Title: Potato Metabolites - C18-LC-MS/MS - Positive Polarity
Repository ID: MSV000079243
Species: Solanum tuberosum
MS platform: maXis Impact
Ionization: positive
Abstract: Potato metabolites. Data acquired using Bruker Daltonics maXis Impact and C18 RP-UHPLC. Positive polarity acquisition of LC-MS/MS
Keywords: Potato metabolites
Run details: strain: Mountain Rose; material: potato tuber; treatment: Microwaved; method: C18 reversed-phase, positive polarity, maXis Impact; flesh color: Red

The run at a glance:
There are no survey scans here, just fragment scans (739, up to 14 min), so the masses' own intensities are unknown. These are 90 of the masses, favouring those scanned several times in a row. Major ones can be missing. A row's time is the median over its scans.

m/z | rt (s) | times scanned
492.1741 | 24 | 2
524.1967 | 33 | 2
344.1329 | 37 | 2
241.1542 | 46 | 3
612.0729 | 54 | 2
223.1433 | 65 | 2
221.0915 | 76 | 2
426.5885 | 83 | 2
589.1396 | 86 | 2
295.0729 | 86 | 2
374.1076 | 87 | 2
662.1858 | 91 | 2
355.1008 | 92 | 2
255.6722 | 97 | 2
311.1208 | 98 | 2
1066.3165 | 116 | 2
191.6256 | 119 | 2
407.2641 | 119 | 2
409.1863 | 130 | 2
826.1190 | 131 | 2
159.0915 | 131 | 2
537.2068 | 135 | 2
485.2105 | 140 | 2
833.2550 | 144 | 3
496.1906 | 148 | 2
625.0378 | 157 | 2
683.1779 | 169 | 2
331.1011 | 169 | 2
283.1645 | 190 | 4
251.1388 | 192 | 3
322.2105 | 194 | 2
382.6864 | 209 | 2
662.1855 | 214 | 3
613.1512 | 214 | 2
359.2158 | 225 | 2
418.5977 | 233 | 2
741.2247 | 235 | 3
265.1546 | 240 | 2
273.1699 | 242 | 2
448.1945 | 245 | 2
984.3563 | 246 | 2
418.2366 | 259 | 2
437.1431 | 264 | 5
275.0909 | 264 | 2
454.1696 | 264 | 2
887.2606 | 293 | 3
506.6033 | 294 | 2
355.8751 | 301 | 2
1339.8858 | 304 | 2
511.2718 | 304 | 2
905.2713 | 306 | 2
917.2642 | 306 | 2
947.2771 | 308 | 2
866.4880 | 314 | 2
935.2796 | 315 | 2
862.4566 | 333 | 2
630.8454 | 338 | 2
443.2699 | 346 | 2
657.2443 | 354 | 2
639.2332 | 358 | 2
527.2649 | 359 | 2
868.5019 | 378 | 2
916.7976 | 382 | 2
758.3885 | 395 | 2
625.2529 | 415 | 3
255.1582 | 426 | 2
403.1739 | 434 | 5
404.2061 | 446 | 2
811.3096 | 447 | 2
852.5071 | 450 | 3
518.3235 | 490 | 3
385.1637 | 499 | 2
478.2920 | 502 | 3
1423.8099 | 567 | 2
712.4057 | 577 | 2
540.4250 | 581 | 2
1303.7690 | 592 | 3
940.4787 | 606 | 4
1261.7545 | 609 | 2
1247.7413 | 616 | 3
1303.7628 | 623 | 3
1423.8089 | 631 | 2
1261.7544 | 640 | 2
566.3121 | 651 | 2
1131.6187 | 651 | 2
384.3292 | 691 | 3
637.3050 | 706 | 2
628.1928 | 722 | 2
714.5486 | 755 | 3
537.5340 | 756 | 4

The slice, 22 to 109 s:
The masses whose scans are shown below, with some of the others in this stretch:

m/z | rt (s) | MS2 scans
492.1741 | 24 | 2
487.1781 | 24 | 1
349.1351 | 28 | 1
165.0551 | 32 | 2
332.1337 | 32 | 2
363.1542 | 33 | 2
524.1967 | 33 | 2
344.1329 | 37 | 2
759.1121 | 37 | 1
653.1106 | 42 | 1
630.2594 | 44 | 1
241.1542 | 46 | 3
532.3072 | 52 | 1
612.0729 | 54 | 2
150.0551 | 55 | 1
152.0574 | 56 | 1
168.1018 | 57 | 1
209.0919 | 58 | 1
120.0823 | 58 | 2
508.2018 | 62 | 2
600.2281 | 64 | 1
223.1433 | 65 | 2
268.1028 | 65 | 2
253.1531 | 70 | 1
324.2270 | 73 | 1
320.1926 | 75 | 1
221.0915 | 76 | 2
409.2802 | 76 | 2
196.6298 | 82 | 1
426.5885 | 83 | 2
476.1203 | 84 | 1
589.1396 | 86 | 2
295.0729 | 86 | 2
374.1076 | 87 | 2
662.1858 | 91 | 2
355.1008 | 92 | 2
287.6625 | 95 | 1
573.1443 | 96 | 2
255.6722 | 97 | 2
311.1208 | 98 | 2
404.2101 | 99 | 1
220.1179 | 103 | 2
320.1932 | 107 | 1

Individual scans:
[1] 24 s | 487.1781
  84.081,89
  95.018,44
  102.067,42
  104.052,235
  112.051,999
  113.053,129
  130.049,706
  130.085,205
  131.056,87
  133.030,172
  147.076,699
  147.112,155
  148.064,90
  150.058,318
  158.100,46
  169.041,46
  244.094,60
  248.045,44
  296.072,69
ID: Small ions: 147.112 C6H15N2O2+, 84.081 C5H10N+.

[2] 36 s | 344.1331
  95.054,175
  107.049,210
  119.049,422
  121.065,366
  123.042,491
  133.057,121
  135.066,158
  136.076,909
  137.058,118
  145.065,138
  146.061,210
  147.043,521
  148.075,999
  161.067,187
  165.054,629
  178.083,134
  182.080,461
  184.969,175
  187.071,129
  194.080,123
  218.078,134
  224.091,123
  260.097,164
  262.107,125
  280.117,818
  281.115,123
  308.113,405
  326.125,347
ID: [M+H]+ of C15H21NO8; probably N-Fructosyl tyrosine, O=C(O)C(Cc1ccc(O)cc1)NCC1(O)OC(CO)C(O)C1O or a near isomer.
Chance of each structure for C15H21NO8 [M+H]+: 0.16 N-(1-deoxy-fructopyranos-1-yl)-tyrosine betaine, O=C(O)C(Cc1ccc(O)cc1)NCC1(O)OCC(O)C(O)C1O; 0.16 N-Fructosyl tyrosine, O=C(O)C(Cc1ccc(O)cc1)NCC1(O)OC(CO)C(O)C1O; 0.04 O=C(O)C(Cc1ccc(O)cc1)NCC(=O)C(O)C(O)C(O)CO; 0.64 something else
Annotated peaks: 107.049: C7H7O+; 119.049: C8H7O+; 121.065: C8H9O+; 135.066: C5H11O4+; 136.076: C8H10NO+; 145.065: C10H9O+; 146.061: C9H8NO+; 147.043: C9H7O2+; 148.075: C9H10NO+; 165.054: C9H9O3+; 182.080: C9H12NO3+; 194.080: C10H12NO3+; 224.091: C11H14NO4+; 262.107: C14H16NO4+; 280.117: C14H18NO5+ (CH2O2 + H2O lost); 308.113: C15H18NO6+ (2 H2O lost); 326.125: C15H20NO7+ (H2O lost)

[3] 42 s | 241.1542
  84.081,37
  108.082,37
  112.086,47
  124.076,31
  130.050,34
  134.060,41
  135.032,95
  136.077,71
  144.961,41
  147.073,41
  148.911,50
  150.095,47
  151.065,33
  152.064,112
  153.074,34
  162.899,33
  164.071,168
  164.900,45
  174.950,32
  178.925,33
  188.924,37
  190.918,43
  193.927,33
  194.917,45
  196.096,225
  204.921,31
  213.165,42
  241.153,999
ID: Ion formula probably C12H21N2O3+.

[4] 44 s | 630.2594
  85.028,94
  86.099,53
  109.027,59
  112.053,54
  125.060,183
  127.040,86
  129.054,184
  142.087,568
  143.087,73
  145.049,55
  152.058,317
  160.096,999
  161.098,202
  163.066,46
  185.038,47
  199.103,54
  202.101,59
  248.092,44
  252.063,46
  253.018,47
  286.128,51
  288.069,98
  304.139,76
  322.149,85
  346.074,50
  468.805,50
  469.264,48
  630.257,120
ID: Ion formula probably C25H44NO17+.
Annotated peaks: 85.028: C4H5O2+; 109.027: C6H5O2+; 125.060: C7H9O2+; 127.040: C6H7O3+; 129.054: C6H9O3+; 142.087: C7H12NO2+; 145.049: C6H9O4+; 160.096: C7H14NO3+; 248.092: C13H14NO4+; 252.063: C15H10NO3+; 253.018: C7H9O10+; 286.128: C13H20NO6+; 288.069: C11H14NO8+; 304.139: C13H22NO7+; 322.149: C13H24NO8+; 469.264: C21H41O11+; 630.257: C25H44NO17+ (precursor)

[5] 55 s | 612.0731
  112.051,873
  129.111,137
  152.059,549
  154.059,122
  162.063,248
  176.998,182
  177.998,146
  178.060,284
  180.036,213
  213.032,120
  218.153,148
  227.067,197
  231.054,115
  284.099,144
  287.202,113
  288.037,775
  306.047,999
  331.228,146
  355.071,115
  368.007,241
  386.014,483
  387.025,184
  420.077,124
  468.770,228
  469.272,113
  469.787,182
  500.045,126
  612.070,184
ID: Ion formula probably C18H24N5O15P2+.
Chance of each structure for C18H23N5O15P2 [M+H]+: 0.12 Nc1ccn(C2OC3COP(=O)(O)OC4C(COP(=O)(O)OC3C2O)OC(n2ccc(=O)[nH]c2=O)C4O)c(=O)n1; 0.88 something else
Annotated peaks: 178.060: C8H8N3O2+; 612.070: C18H24N5O15P2+ (precursor)

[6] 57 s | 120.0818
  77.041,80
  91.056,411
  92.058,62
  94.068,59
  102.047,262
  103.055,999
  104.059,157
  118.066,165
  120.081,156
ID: Neutral losses: NH3 to 103.055. Small ions: 118.066 C8H8N+, 103.055 C8H7+.

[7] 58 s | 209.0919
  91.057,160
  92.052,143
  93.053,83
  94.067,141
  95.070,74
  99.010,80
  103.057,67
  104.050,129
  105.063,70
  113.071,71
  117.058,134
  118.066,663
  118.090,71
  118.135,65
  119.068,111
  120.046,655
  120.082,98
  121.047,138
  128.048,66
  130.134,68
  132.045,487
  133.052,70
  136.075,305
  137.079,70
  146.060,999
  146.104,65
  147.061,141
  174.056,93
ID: Ion formula probably C10H13N2O3+. Another ion of the same compound would help confirm this.
Annotated peaks: 104.050: C7H6N+; 113.071: C5H9N2O+ (C5H4O2 lost); 118.066: C8H8N+ (C2H5NO3 lost); 132.045: C8H6NO+ (C2H7NO2 lost); 136.075: C8H10NO+ (C2H3NO2 lost); 146.060: C9H8NO+ (CH5NO2 lost); 174.056: C10H8NO2+ (H2O + NH3 lost)

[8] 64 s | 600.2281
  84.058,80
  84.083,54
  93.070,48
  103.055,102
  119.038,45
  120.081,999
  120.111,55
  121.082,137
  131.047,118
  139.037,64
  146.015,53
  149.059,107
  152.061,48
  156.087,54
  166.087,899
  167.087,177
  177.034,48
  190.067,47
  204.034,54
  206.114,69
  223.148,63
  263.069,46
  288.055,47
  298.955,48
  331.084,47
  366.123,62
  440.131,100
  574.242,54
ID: Small ions: 120.081 C8H10N+, 103.055 C8H7+. Possible markers: 120.081 (phenylalanine immonium).

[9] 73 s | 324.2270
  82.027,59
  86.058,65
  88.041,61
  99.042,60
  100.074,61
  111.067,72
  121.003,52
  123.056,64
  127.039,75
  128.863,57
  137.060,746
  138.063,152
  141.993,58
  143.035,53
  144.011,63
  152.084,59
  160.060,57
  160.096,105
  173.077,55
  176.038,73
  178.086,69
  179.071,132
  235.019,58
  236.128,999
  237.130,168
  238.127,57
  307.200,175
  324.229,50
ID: Formula candidates: C17H30N3O3+, score 0.87. If right, neutral C17H29N3O3, [M+H]+. Assuming C17H30N3O3+: assigned ions: 307.200 C17H27N2O3+, 236.128 C13H18NO3+, 179.071 C10H11O3+, 178.086 C10H12NO2+, 160.096 C7H14NO3+, 137.060 C8H9O2+, 127.039 C6H7O3+, 123.056 C6H7N2O+. Neutral losses: NH3 to 307.200.

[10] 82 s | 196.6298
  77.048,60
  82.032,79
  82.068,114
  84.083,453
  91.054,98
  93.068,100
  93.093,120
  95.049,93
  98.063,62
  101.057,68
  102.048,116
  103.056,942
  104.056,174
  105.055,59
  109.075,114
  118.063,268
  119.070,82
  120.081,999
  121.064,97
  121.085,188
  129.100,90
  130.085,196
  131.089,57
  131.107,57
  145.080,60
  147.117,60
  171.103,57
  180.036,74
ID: No annotation.

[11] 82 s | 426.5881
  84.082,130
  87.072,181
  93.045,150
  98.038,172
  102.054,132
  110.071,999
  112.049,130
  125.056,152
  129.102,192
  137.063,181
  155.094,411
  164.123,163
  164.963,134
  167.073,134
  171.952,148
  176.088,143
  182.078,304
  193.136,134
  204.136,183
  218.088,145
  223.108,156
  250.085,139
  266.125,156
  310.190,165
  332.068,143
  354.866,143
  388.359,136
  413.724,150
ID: Small ions: 112.049 C4H6N3O+, 102.054 C4H8NO2+.

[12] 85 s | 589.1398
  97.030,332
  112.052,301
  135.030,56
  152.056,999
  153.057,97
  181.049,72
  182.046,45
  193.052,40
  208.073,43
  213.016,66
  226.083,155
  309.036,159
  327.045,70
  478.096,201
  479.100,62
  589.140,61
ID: Tentatively Nc1ccn(C2OC(COP(=O)(O)OC3C(CO)OC(n4cnc5c(=O)[nH]c(N)nc54)C3O)C(O)C2O)c(=O)n1 or a related isomer (C19H25N8O12P, [M+H]+).
Chance of each structure for C19H25N8O12P [M+H]+: 0.14 Nc1ccn(C2OC(COP(=O)(O)OC3C(CO)OC(n4cnc5c(=O)[nH]c(N)nc54)C3O)C(O)C2O)c(=O)n1; 0.12 N=c1ccn(C2OC(CO)C(O)C2OP(=O)(O)OCC2OC(n3cnc4c(O)nc(=N)[nH]c43)C(O)C2O)c(O)n1; 0.06 Nc1ccn(C2OC(CO)C(OP(=O)(O)OCC3OC(n4cnc5c(=O)[nH]c(N)nc54)C(O)C3O)C2O)c(=O)n1; 0.68 something else
Annotated peaks: 135.030: C5H3N4O+; 152.056: C5H6N5O+; 589.140: C19H26N8O12P+ (precursor)

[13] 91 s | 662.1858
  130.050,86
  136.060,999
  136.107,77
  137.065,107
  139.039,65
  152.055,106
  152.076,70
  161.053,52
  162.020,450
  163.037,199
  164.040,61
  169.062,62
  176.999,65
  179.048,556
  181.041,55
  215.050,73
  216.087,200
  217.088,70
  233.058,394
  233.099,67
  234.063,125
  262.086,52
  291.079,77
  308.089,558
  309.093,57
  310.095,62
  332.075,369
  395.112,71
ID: Likely formula C26H35N3O15S ([M+H]+, ion C26H36N3O15S+). A better scan would help confirm this.
Annotated peaks: 130.050: C5H8NO3+; 136.060: C4H10NO4+; 136.107: C4H14N3O2+; 139.039: C7H7O3+; 152.055: C4H10NO5+; 163.037: C7H5N3O2+•; 169.062: C7H9N2O3+; 216.087: C9H14NO5+; 233.099: C14H17OS+

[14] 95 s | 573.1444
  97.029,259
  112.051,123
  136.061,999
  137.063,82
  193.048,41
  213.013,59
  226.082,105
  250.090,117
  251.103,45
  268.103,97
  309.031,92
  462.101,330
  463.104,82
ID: Likely formula C19H25N8O11P ([M+H]+, ion C19H26N8O11P+).
Chance of each structure for C19H25N8O11P [M+H]+: 0.17 Nc1ccn(C2OC(COP(=O)(O)OC3C(CO)OC(n4cnc5c(N)ncnc54)C3O)C(O)C2O)c(=O)n1; 0.15 Nc1ccn(C2OC(COP(=O)(O)OC3C(O)C(CO)OC3n3cnc4c(N)ncnc43)C(O)C2O)c(=O)n1; 0.13 Nc1ccn(C2OC(CO)C(O)C2OP(=O)(O)OCC2OC(n3cnc4c(N)ncnc43)C(O)C2O)c(=O)n1; 0.05 CpA, Nc1ccn(C2OC(CO)C(OP(=O)(O)OCC3OC(n4cnc5c(N)ncnc54)C(O)C3O)C2O)c(=O)n1; 0.50 something else
Annotated peaks: 97.029: C5H5O2+; 112.051: C4H6N3O+

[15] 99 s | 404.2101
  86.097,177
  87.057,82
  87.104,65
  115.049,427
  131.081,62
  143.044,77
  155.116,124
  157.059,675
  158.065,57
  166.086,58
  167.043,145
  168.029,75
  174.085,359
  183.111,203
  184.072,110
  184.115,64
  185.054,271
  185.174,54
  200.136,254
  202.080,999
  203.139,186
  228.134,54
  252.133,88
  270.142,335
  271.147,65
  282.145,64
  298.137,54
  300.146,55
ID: Likely formula C16H29N5O7 ([M+H]+, ion C16H30N5O7+).
Chance of each structure for C16H29N5O7 [M+H]+: 0.12 CC(C)CC(NC(=O)C(CC(N)=O)NC(=O)C(N)CO)C(=O)NC(C)C(=O)O (in silico); 0.04 CCC(C)C(NC(=O)C(CC(N)=O)NC(=O)C(N)CO)C(=O)NC(C)C(=O)O (in silico); 0.84 something else
Annotated peaks: 86.097: C5H12N+; 115.049: C4H7N2O2+; 131.081: C5H11N2O2+; 143.044: C5H7N2O3+; 166.086: C9H12NO2+; 168.029: C7H6NO4+; 183.111: C7H13N5O+•; 184.072: C7H10N3O3+; 203.139: C9H19N2O3+; 228.134: C10H18N3O3+; 252.133: C12H18N3O3+; 282.145: C13H20N3O4+; 300.146: C15H18N5O2+

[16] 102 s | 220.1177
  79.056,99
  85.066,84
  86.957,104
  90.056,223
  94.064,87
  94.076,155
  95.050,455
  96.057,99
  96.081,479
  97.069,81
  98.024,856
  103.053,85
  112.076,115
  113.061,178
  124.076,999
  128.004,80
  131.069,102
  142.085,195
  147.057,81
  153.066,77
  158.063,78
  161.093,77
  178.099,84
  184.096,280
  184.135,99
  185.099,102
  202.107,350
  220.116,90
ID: [M+H]+ of C9H17NO5, probably pantothenic acid, CC(C)(CO)C(O)C(=O)NCCC(=O)O.
Chance of each structure for C9H17NO5 [M+H]+: 0.88 pantothenic acid, CC(C)(CO)C(O)C(=O)NCCC(=O)O; 0.12 something else
Annotated peaks: 85.066: C5H9O+; 94.064: C6H8N+; 96.081: C6H10N+; 98.024: C4H4NO2+; 103.053: C8H7+; 112.076: C6H10NO+; 124.076: C7H10NO+; 131.069: C6H11O3+ (*C(=O)C(O)C(C)(C)CO); 142.085: C7H12NO2+ (C2H6O3 lost); 184.096: C9H14NO3+ (2 H2O lost); 202.107: C9H16NO4+ (H2O lost); 220.116: C9H18NO5+ (precursor)

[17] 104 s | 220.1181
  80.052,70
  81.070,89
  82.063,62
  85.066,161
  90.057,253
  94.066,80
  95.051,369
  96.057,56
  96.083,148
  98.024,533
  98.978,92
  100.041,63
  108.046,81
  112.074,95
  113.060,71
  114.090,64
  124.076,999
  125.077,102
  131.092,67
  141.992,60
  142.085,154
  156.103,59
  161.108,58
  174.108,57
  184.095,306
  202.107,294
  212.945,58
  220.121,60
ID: Neutral losses: H2O to 202.107. Small ions: 156.103 C8H14NO2+, 113.060 C6H9O2+, 81.070 C6H9+.

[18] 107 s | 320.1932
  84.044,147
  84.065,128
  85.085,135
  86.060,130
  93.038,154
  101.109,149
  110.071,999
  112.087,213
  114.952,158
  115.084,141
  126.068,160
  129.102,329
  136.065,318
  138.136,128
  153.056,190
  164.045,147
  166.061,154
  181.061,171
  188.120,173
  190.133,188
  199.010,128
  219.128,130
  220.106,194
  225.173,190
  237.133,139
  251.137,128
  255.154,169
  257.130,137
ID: Small ions: 86.060 C4H8NO+, 84.044 C4H6NO+.

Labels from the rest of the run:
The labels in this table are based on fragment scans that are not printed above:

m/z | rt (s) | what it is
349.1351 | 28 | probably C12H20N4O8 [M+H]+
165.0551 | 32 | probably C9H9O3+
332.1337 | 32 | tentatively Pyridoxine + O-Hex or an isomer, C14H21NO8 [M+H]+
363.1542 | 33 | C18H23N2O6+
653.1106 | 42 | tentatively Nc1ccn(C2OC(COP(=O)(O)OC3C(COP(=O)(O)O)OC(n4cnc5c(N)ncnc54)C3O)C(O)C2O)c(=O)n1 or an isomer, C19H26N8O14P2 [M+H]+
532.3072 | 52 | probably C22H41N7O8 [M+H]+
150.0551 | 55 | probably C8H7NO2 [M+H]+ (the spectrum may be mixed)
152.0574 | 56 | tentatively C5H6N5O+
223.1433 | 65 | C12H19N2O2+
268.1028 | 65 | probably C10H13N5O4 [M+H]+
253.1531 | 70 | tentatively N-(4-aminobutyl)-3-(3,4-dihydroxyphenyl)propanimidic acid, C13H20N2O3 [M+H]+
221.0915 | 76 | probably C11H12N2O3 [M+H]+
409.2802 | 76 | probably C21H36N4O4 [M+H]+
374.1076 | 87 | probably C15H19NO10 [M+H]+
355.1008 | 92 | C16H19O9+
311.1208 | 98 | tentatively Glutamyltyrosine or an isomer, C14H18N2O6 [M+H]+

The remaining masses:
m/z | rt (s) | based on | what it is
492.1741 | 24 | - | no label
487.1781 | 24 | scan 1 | no label
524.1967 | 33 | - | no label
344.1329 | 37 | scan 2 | likely N-Fructosyl tyrosine or an isomer, C15H21NO8 [M+H]+
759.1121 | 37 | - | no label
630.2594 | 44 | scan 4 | tentatively C25H44NO17+
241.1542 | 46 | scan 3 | tentatively C12H21N2O3+
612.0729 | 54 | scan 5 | tentatively C18H24N5O15P2+
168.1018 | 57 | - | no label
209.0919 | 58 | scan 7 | tentatively C10H13N2O3+
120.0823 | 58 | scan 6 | no label
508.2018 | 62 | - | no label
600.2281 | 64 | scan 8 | no label
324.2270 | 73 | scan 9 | no label
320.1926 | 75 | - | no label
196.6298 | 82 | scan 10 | no label
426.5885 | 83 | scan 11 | no label
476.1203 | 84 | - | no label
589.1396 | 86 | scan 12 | tentatively Nc1ccn(C2OC(COP(=O)(O)OC3C(CO)OC(n4cnc5c(=O)[nH]c(N)nc54)C3O)C(O)C2O)c(=O)n1 or an isomer, C19H25N8O12P [M+H]+
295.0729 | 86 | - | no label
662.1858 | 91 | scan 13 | probably C26H35N3O15S [M+H]+
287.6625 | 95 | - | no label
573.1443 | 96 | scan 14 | probably C19H25N8O11P [M+H]+
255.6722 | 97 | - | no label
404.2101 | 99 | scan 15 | probably C16H29N5O7 [M+H]+
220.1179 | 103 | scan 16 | likely pantothenic acid, C9H17NO5 [M+H]+
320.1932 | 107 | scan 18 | no label